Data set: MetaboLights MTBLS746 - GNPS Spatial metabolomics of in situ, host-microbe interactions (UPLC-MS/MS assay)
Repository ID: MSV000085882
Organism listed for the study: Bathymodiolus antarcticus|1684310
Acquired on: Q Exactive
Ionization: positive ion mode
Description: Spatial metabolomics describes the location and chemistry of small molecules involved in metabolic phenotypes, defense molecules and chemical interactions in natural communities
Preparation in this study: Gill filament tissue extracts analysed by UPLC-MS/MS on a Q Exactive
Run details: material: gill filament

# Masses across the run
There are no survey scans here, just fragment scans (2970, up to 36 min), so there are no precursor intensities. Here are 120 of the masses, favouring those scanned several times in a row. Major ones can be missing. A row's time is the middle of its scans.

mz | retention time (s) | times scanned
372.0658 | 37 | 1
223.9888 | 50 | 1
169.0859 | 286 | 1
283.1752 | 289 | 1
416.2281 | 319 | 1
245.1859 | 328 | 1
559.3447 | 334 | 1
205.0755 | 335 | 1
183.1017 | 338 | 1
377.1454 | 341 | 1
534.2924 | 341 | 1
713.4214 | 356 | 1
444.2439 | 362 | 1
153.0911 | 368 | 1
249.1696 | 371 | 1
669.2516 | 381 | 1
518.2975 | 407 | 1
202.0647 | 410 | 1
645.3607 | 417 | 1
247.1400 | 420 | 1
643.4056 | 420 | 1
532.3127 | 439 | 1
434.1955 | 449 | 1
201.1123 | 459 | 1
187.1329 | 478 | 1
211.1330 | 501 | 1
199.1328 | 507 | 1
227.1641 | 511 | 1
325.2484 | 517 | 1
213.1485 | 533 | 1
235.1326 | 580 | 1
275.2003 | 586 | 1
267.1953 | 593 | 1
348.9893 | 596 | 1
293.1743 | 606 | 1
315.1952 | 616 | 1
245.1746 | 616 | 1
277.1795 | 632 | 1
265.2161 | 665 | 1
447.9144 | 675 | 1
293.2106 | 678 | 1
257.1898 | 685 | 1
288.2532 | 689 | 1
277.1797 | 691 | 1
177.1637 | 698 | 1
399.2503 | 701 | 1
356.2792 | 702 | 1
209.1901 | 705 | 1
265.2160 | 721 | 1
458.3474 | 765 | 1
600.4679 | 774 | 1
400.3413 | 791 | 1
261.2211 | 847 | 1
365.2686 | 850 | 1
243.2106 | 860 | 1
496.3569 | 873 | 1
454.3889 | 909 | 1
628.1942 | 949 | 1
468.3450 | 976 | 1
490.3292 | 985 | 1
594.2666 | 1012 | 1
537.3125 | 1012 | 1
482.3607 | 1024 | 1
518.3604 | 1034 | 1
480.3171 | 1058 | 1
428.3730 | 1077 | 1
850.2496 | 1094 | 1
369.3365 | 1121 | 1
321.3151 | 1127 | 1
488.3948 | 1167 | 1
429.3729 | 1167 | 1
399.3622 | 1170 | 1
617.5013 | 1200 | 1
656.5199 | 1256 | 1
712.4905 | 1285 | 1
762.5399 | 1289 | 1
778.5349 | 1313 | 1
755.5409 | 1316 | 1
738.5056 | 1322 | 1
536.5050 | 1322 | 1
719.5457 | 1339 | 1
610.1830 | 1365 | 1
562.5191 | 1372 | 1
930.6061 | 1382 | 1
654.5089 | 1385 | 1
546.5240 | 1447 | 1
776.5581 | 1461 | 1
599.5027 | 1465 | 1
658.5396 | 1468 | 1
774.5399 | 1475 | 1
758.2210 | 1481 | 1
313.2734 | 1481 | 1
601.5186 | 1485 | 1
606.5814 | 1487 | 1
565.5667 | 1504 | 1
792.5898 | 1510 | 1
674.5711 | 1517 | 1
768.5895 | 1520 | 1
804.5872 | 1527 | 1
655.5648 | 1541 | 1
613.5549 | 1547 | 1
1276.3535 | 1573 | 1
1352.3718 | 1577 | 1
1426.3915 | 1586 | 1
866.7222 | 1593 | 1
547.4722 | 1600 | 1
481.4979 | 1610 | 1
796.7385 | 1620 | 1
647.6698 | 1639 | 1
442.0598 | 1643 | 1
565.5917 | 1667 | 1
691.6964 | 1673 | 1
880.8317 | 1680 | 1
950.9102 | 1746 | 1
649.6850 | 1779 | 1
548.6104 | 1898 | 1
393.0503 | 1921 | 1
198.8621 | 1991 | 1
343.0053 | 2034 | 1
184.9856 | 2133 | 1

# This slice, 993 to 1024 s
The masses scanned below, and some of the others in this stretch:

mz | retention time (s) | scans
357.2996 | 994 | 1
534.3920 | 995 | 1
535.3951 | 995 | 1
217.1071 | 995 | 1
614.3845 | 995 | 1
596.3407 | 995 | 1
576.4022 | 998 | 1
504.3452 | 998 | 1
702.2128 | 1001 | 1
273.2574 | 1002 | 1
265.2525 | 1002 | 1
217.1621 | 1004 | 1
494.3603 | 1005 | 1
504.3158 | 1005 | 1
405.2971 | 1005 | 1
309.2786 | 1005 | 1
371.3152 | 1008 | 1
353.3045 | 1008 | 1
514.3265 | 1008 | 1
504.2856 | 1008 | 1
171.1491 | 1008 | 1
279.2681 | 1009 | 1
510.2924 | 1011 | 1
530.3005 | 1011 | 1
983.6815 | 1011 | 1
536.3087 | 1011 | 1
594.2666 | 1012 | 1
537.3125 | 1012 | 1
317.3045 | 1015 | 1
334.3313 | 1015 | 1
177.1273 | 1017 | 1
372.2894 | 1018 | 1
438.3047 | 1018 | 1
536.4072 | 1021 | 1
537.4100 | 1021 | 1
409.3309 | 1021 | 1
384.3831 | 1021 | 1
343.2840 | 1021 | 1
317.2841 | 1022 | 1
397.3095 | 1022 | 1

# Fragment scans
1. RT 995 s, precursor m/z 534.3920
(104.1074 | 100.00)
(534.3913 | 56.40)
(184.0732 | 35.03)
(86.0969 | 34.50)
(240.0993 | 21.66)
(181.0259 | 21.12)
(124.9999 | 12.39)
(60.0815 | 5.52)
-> Tentatively the lipid LPC O-20:2 (C28H56NO6P, [M+H]+). Estimated probability 0.55.
Fragment ions:
534.3913 C28H57NO6P+ precursor
240.0993 C8H19NO5P+
184.0732 C5H15NO4P+
181.0259 C5H10O5P+
124.9999 C2H6O4P+
104.1074 C5H14NO+
86.0969 C5H12N+
60.0815 C3H10N+

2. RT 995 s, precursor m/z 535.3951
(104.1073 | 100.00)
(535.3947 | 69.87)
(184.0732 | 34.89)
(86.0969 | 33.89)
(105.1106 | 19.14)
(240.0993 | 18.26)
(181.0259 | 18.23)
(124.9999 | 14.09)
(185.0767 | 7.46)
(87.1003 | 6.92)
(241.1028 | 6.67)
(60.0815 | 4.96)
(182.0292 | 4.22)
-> Tentatively the lipid LPC O-20:2 (C28H56NO6P, [M+H]+). What was isolated is the M+1 isotope of that ion. Estimated probability 0.60.

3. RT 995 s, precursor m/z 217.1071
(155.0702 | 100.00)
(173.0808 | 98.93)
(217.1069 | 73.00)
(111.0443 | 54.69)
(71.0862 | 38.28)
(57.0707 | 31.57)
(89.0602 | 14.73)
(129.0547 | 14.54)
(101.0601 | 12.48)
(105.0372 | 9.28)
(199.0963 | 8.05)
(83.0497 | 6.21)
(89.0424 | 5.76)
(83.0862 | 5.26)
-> Tentatively Lactone G (AA-DEG), O=C1CCCCC(=O)OCCOCCO1 or a related isomer (C10H16O5, [M+H]+). Estimated probability 0.60.
Ranked candidates for C10H16O5 [M+H]+:
Lactone G (AA-DEG), O=C1CCCCC(=O)OCCOCCO1 (0.30)
not listed (0.70)
Fragment ions:
217.1069 C10H17O5+ precursor
199.0963 C10H15O4+ loss of H2O
173.0808 C8H13O4+ loss of C2H4O
155.0702 C8H11O3+ loss of C2H6O2
129.0547 C6H9O3+ loss of C4H8O2
111.0443 C6H7O2+
101.0601 C5H9O2+
89.0602 C4H9O2+
83.0862 C6H11+
83.0497 C5H7O+
71.0862 C5H11+
57.0707 C4H9+

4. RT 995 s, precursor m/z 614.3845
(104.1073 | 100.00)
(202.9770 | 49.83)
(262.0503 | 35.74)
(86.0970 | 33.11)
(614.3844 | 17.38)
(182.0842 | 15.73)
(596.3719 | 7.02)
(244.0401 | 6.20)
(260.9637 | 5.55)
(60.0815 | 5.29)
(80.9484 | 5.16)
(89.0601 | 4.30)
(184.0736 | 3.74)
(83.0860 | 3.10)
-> By mass alone: 104.1073 C5H14NO+, 86.0970 C5H12N+. Commonly read as 104.1073 (choline), though other structures fit.

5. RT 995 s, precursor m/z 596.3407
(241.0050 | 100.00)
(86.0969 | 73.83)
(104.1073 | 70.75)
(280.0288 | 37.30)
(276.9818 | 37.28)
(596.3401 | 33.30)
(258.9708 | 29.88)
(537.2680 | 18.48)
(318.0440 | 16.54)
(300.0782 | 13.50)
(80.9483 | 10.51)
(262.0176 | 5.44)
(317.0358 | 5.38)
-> Neutral losses: C3H9N to 537.2680. By mass alone: 104.1073 C5H14NO+, 86.0969 C5H12N+. Commonly read as 104.1073 (choline), 86.0969 (leucine or isoleucine immonium), though other structures fit.

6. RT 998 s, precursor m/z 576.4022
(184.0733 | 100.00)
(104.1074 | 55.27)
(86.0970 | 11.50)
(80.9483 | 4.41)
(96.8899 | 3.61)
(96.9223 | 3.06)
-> [M+H]+ of LPC 22:2, C30H58NO7P (rule-based lipid annotation).
Fragment ions:
184.0733 C5H15NO4P+
104.1074 C5H14NO+
86.0970 C5H12N+

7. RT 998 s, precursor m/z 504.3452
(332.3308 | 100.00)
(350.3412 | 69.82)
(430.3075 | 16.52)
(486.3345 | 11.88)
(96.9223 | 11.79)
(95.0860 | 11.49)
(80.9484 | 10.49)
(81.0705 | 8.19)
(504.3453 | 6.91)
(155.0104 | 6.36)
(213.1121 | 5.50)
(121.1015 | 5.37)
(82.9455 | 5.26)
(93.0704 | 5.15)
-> By mass alone: 121.1015 C9H13+, 95.0860 C7H11+, 93.0704 C7H9+, 81.0705 C6H9+.

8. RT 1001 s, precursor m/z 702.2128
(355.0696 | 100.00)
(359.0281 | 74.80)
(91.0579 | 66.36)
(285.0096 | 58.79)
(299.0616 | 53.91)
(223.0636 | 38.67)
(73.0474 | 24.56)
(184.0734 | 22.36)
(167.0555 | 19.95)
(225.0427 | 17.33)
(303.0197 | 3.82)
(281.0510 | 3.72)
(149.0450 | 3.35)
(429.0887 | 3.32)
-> Reads as siloxane background ion. Estimated probability 0.95.

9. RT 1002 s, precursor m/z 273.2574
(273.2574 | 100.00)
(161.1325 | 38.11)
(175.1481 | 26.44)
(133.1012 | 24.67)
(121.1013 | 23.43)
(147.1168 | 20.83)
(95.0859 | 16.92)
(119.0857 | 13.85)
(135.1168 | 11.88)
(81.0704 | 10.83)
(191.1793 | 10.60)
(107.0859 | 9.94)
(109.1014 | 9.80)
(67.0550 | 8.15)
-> The ion is C20H33+. Estimated probability 1.00.
Fragment ions:
273.2574 C20H33+ precursor
191.1793 C14H23+ loss of C6H10
175.1481 C13H19+ loss of C7H14
161.1325 C12H17+
147.1168 C11H15+
135.1168 C10H15+
133.1012 C10H13+
121.1013 C9H13+
119.0857 C9H11+
109.1014 C8H13+
107.0859 C8H11+
95.0859 C7H11+
81.0704 C6H9+
67.0550 C5H7+

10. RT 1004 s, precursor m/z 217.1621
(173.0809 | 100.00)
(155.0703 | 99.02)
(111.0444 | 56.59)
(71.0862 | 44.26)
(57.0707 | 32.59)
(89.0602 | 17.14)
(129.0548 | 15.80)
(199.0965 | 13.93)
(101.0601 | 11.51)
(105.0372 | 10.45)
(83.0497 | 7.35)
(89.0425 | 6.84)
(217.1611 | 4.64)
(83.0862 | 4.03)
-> By mass alone: 71.0862 C5H11+.

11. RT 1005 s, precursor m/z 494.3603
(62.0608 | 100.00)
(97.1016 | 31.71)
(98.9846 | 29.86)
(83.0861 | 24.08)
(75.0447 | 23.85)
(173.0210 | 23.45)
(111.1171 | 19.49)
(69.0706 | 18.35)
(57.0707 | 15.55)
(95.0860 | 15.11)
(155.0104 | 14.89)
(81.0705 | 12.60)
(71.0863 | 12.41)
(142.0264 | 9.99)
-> Tentatively the lipid LPE O-20:1 (C25H52NO6P, [M+H]+). Estimated probability 0.70.
Fragment ions:
173.0210 C3H10O6P+
155.0104 C3H8O5P+
142.0264 C2H9NO4P+
111.1171 C8H15+
98.9846 H4O4P+
97.1016 C7H13+
95.0860 C7H11+
83.0861 C6H11+
81.0705 C6H9+
75.0447 C3H7O2+
71.0863 C5H11+
69.0706 C5H9+
62.0608 C2H8NO+
57.0707 C4H9+

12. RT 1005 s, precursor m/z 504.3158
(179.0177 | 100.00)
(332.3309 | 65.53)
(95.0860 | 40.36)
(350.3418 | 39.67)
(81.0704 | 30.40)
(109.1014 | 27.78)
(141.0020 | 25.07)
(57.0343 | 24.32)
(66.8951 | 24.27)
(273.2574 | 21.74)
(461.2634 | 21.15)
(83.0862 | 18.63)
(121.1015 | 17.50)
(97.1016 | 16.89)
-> By mass alone: 121.1015 C9H13+, 109.1014 C8H13+, 97.1016 C7H13+, 95.0860 C7H11+, 83.0862 C6H11+, 81.0704 C6H9+.

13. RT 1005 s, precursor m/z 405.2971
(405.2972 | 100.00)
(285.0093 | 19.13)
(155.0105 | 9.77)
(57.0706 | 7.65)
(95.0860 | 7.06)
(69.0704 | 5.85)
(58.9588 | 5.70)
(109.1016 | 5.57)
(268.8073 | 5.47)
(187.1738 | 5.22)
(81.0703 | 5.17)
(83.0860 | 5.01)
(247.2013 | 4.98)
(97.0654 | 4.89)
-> The ion is C23H42NaO4+. Another ion of the same compound would help confirm this.

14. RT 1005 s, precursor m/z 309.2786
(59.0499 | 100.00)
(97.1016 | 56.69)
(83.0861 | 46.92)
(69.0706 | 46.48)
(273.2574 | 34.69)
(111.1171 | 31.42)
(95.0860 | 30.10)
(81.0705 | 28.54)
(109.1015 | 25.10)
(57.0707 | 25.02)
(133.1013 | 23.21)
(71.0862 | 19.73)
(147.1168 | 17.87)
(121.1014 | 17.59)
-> The ion is C20H37O2+. Estimated probability 1.00. Class: Fatty Acyls.
Fragment ions:
147.1168 C11H15+
133.1013 C10H13+
121.1014 C9H13+
111.1171 C8H15+
109.1015 C8H13+
97.1016 C7H13+
95.0860 C7H11+
83.0861 C6H11+
81.0705 C6H9+
71.0862 C5H11+
69.0706 C5H9+
59.0499 C3H7O+
57.0707 C4H9+

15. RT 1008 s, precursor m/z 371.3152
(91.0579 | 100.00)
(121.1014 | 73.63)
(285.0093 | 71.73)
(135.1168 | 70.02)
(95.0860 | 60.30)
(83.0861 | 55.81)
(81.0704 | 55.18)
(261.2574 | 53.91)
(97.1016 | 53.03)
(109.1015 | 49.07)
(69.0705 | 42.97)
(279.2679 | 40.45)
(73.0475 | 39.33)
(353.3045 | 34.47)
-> The ion is C22H43O4+. Estimated probability 1.00.
Fragment ions:
261.2574 C19H33+
135.1168 C10H15+
121.1014 C9H13+
109.1015 C8H13+
97.1016 C7H13+
95.0860 C7H11+
83.0861 C6H11+
81.0704 C6H9+
69.0705 C5H9+

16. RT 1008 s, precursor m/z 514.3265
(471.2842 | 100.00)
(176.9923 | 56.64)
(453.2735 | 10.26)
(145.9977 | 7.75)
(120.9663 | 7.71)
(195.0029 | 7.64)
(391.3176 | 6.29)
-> The ion is C25H50NNaO6P+.

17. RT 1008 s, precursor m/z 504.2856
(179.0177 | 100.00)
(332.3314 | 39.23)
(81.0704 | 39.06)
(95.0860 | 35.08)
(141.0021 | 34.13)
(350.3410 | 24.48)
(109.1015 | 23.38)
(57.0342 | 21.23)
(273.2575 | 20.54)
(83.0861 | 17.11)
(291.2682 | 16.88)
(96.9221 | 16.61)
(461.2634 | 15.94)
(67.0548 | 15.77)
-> By mass alone: 109.1015 C8H13+, 95.0860 C7H11+, 83.0861 C6H11+, 81.0704 C6H9+, 67.0548 C5H7+.

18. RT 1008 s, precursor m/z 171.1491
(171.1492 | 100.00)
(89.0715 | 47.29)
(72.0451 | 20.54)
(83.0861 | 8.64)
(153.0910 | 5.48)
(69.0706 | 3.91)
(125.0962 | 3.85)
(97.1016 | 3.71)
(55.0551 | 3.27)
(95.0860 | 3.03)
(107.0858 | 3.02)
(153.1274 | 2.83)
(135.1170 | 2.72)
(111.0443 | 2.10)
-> Tentatively 3-Cyclohexyl-1,1-dimethylurea, CN(C)C(=O)NC1CCCCC1 or a related isomer (C9H18N2O, [M+H]+). Estimated probability 0.54.
Ranked candidates for C9H18N2O [M+H]+:
3-Cyclohexyl-1,1-dimethylurea, CN(C)C(=O)NC1CCCCC1 (0.31)
not listed (0.69)
Fragment ions:
171.1492 C9H19N2O+ precursor
125.0962 C8H13O+ loss of CH6N2
107.0858 C8H11+
97.1016 C7H13+ loss of C2H6N2O
95.0860 C7H11+ loss of C2H8N2O
89.0715 C3H9N2O+ loss of C6H10
83.0861 C6H11+ loss of C3H8N2O
72.0451 C3H6NO+ loss of C6H13N
69.0706 C5H9+
55.0551 C4H7+

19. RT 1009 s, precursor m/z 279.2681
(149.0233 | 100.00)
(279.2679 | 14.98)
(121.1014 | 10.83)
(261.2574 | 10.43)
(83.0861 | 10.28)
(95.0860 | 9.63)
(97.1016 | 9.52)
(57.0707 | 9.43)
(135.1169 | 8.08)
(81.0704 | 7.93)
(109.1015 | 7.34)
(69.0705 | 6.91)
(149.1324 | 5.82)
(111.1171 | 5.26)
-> The ion is C19H35O+. Some main peaks are unassigned, so the spectrum may be mixed.

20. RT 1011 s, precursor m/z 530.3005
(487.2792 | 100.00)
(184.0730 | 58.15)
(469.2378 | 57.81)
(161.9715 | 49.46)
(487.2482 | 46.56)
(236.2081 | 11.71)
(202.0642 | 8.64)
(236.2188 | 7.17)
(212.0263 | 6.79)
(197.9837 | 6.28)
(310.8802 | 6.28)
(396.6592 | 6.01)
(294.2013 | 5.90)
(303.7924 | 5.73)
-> Ion formula probably C25H50KNO6P+. Another ion of the same compound would help confirm this. Estimated probability 0.56.
Fragment ions:
161.9715 C2H6KNO3P+

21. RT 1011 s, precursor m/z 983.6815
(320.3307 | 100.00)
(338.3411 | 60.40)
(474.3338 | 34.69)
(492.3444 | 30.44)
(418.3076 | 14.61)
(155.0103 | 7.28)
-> Ion formula probably C50H101N2O12P2+. Another ion of the same compound would help confirm this.

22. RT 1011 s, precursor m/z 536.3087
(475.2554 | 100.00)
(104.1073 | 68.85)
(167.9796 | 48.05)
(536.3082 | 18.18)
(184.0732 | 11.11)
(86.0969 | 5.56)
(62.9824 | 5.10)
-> By mass alone: 104.1073 C5H14NO+, 86.0969 C5H12N+. Commonly read as 104.1073 (choline), though other structures fit.

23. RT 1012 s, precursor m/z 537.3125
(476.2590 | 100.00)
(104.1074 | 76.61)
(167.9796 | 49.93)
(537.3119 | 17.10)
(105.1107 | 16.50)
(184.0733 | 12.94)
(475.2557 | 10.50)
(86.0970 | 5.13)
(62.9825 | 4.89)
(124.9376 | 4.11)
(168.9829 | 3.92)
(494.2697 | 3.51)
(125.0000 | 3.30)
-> By mass alone: 104.1074 C5H14NO+, 86.0970 C5H12N+. Commonly read as 104.1074 (choline), though other structures fit.

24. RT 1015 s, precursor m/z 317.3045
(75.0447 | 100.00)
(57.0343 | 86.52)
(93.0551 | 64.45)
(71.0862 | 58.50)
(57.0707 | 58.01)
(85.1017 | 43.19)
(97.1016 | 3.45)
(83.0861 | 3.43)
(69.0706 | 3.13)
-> Probably MG O-16:0, C19H40O3, as [M+H]+. Estimated probability 0.80.
Fragment ions:
93.0551 C3H9O3+
85.1017 C6H13+
75.0447 C3H7O2+
71.0862 C5H11+
57.0707 C4H9+
57.0343 C3H5O+

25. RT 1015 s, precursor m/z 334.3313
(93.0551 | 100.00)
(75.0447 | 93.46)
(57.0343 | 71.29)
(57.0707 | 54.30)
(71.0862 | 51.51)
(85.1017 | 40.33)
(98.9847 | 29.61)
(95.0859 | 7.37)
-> Appears at about the same time as scan 24, and together they fit one molecule, C19H40O3, as [M+H]+ there and [M+NH4]+ here. Tentatively the lipid MG O-16:0 (C19H40O3, [M+NH4]+). Estimated probability 0.60.
Fragment ions:
95.0859 C7H11+
93.0551 C3H9O3+
85.1017 C6H13+
75.0447 C3H7O2+
71.0862 C5H11+
57.0707 C4H9+
57.0343 C3H5O+

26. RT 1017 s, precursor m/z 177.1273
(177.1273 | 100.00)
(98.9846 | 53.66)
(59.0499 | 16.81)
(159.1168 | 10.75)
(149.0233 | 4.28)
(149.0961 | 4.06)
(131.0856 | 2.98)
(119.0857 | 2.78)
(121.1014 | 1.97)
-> The ion is C12H17O+.

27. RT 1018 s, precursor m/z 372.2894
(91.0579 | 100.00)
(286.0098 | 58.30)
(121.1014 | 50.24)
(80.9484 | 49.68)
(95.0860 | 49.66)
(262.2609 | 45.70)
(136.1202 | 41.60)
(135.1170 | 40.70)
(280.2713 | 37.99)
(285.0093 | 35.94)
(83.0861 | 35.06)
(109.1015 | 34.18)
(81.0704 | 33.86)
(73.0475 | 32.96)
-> Ion formula probably C24H38NO2+. Some main peaks are unassigned, so the spectrum may be mixed.

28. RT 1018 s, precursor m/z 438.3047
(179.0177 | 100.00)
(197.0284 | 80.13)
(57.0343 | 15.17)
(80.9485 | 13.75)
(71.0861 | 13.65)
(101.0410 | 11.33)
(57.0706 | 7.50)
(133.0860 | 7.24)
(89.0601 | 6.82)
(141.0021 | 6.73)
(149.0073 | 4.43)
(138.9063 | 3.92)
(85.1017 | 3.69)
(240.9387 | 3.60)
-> By mass alone: 133.0860 C6H13O3+, 89.0601 C4H9O2+, 71.0861 C5H11+.

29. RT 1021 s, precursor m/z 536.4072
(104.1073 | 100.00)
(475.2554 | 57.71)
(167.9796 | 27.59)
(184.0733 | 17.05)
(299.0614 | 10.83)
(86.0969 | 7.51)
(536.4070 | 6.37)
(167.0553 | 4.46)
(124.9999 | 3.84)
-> Probably LPC O-20:1, C28H58NO6P, as [M+H]+. Estimated probability 0.90.
Fragment ions:
536.4070 C28H59NO6P+ precursor
184.0733 C5H15NO4P+
104.1073 C5H14NO+
86.0969 C5H12N+

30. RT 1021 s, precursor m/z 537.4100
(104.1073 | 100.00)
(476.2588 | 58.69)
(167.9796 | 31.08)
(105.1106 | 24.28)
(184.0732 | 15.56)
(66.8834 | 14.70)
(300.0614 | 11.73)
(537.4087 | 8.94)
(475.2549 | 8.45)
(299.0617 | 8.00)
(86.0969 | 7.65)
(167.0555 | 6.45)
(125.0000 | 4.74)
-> Ion formula probably C28H59NO6P+. What was isolated is the M+1 isotope of that ion.

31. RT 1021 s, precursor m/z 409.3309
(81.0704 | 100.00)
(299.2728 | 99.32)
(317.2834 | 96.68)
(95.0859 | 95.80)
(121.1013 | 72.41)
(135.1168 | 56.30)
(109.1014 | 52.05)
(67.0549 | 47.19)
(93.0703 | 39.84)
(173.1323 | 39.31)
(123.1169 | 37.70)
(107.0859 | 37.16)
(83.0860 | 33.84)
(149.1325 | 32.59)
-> Tentatively the lipid MG 22:3 (C25H44O4, [M+H]+). Estimated probability 0.67.
Fragment ions:
173.1323 C13H17+
149.1325 C11H17+
135.1168 C10H15+
123.1169 C9H15+
121.1013 C9H13+
109.1014 C8H13+
107.0859 C8H11+
95.0859 C7H11+
93.0703 C7H9+
83.0860 C6H11+
81.0704 C6H9+
67.0549 C5H7+

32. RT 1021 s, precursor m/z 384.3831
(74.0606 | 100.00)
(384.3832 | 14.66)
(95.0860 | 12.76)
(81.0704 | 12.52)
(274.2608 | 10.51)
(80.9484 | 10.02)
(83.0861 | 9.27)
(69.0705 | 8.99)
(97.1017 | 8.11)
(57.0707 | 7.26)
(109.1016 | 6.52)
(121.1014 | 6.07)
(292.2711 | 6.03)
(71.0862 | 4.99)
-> Ion formula probably C24H50NO2+. Estimated probability 0.66.
Fragment ions:
384.3832 C24H50NO2+ precursor
121.1014 C9H13+
109.1016 C8H13+
97.1017 C7H13+
95.0860 C7H11+
83.0861 C6H11+
81.0704 C6H9+
74.0606 C3H8NO+
71.0862 C5H11+
69.0705 C5H9+
57.0707 C4H9+

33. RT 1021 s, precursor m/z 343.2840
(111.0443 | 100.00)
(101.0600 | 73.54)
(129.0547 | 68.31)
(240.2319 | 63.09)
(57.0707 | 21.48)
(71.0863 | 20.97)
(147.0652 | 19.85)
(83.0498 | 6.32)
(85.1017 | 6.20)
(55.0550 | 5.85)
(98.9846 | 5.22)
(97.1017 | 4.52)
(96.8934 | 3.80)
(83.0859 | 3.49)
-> Ion C20H39O4+, likely [M+H]+ of C20H38O4; structure open. Estimated probability 0.98. Class: Fatty Acyls.
Ranked candidates for C20H38O4 [M+H]+:
6-oxo-6-tetradecoxyhexanoic acid, CCCCCCCCCCCCCCOC(=O)CCCCC(=O)O (0.15)
not listed (0.85)
Fragment ions:
147.0652 C6H11O4+
129.0547 C6H9O3+
111.0443 C6H7O2+
101.0600 C5H9O2+
97.1017 C7H13+
85.1017 C6H13+
83.0498 C5H7O+
71.0863 C5H11+
57.0707 C4H9+
55.0550 C4H7+

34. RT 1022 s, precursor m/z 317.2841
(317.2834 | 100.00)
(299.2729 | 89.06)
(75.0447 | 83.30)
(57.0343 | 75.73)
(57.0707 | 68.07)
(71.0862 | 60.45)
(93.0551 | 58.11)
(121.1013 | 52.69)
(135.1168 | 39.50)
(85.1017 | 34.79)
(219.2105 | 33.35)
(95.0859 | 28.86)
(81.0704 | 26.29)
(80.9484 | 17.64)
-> Ion formula probably C22H37O+. Estimated probability 0.84.
Fragment ions:
317.2834 C22H37O+ precursor
219.2105 C16H27+ loss of C6H10O
135.1168 C10H15+
121.1013 C9H13+
95.0859 C7H11+
85.1017 C6H13+
81.0704 C6H9+
71.0862 C5H11+
57.0707 C4H9+
57.0343 C3H5O+

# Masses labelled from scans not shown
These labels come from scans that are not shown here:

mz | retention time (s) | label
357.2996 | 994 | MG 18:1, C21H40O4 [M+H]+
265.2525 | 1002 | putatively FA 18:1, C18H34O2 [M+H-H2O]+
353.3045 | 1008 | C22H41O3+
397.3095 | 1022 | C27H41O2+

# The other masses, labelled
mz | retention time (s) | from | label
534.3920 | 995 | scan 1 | tentatively LPC O-20:2, C28H56NO6P [M+H]+
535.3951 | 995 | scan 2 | perhaps an isotope peak of C28H57NO6P+
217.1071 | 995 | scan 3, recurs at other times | tentatively Lactone G (AA-DEG) or an isomer, C10H16O5 [M+H]+, usually a lab contaminant (perhaps background, or a peak's tail)
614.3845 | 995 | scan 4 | unassigned
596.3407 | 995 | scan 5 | unassigned
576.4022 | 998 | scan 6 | LPC 22:2, C30H58NO7P [M+H]+
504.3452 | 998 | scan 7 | unassigned
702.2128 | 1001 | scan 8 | probably a siloxane background ion
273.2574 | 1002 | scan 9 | C20H33+
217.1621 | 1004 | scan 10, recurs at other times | unassigned (perhaps background, or a peak's tail)
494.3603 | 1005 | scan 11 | tentatively LPE O-20:1, C25H52NO6P [M+H]+
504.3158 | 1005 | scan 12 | unassigned
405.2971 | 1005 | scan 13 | probably C23H42NaO4+
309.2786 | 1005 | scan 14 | C20H37O2+
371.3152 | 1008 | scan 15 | C22H43O4+
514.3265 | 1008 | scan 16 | probably C25H50NNaO6P+
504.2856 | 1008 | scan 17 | unassigned
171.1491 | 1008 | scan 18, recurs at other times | tentatively 3-Cyclohexyl-1,1-dimethylurea or an isomer, C9H18N2O [M+H]+ (perhaps background, or a peak's tail)
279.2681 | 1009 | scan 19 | probably C19H35O+ (the spectrum may be mixed)
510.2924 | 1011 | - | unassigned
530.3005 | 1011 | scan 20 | tentatively C25H50KNO6P+
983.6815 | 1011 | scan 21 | tentatively C50H101N2O12P2+
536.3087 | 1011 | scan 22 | unassigned
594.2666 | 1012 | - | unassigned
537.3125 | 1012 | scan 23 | unassigned
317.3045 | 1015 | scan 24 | likely MG O-16:0, C19H40O3 [M+H]+
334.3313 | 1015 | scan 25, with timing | probably [M+NH4]+ of the molecule that gives 317.3045 (likely MG O-16:0)
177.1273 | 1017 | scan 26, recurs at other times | probably C12H17O+ (perhaps background, or a peak's tail)
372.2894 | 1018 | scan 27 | tentatively C24H38NO2+ (the spectrum may be mixed)
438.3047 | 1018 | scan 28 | unassigned
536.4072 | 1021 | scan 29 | likely LPC O-20:1, C28H58NO6P [M+H]+
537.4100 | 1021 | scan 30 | perhaps an isotope peak of C28H59NO6P+
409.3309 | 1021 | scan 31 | tentatively MG 22:3, C25H44O4 [M+H]+
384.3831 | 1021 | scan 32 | tentatively C24H50NO2+
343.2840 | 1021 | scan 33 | probably C20H38O4 [M+H]+
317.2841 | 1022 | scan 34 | tentatively C22H37O+

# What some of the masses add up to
- At 1015 s, 2 masses probably come from one molecule, likely MG O-16:0 (C19H40O3): 317.3045 [M+H]+ and 334.3313 [M+NH4]+.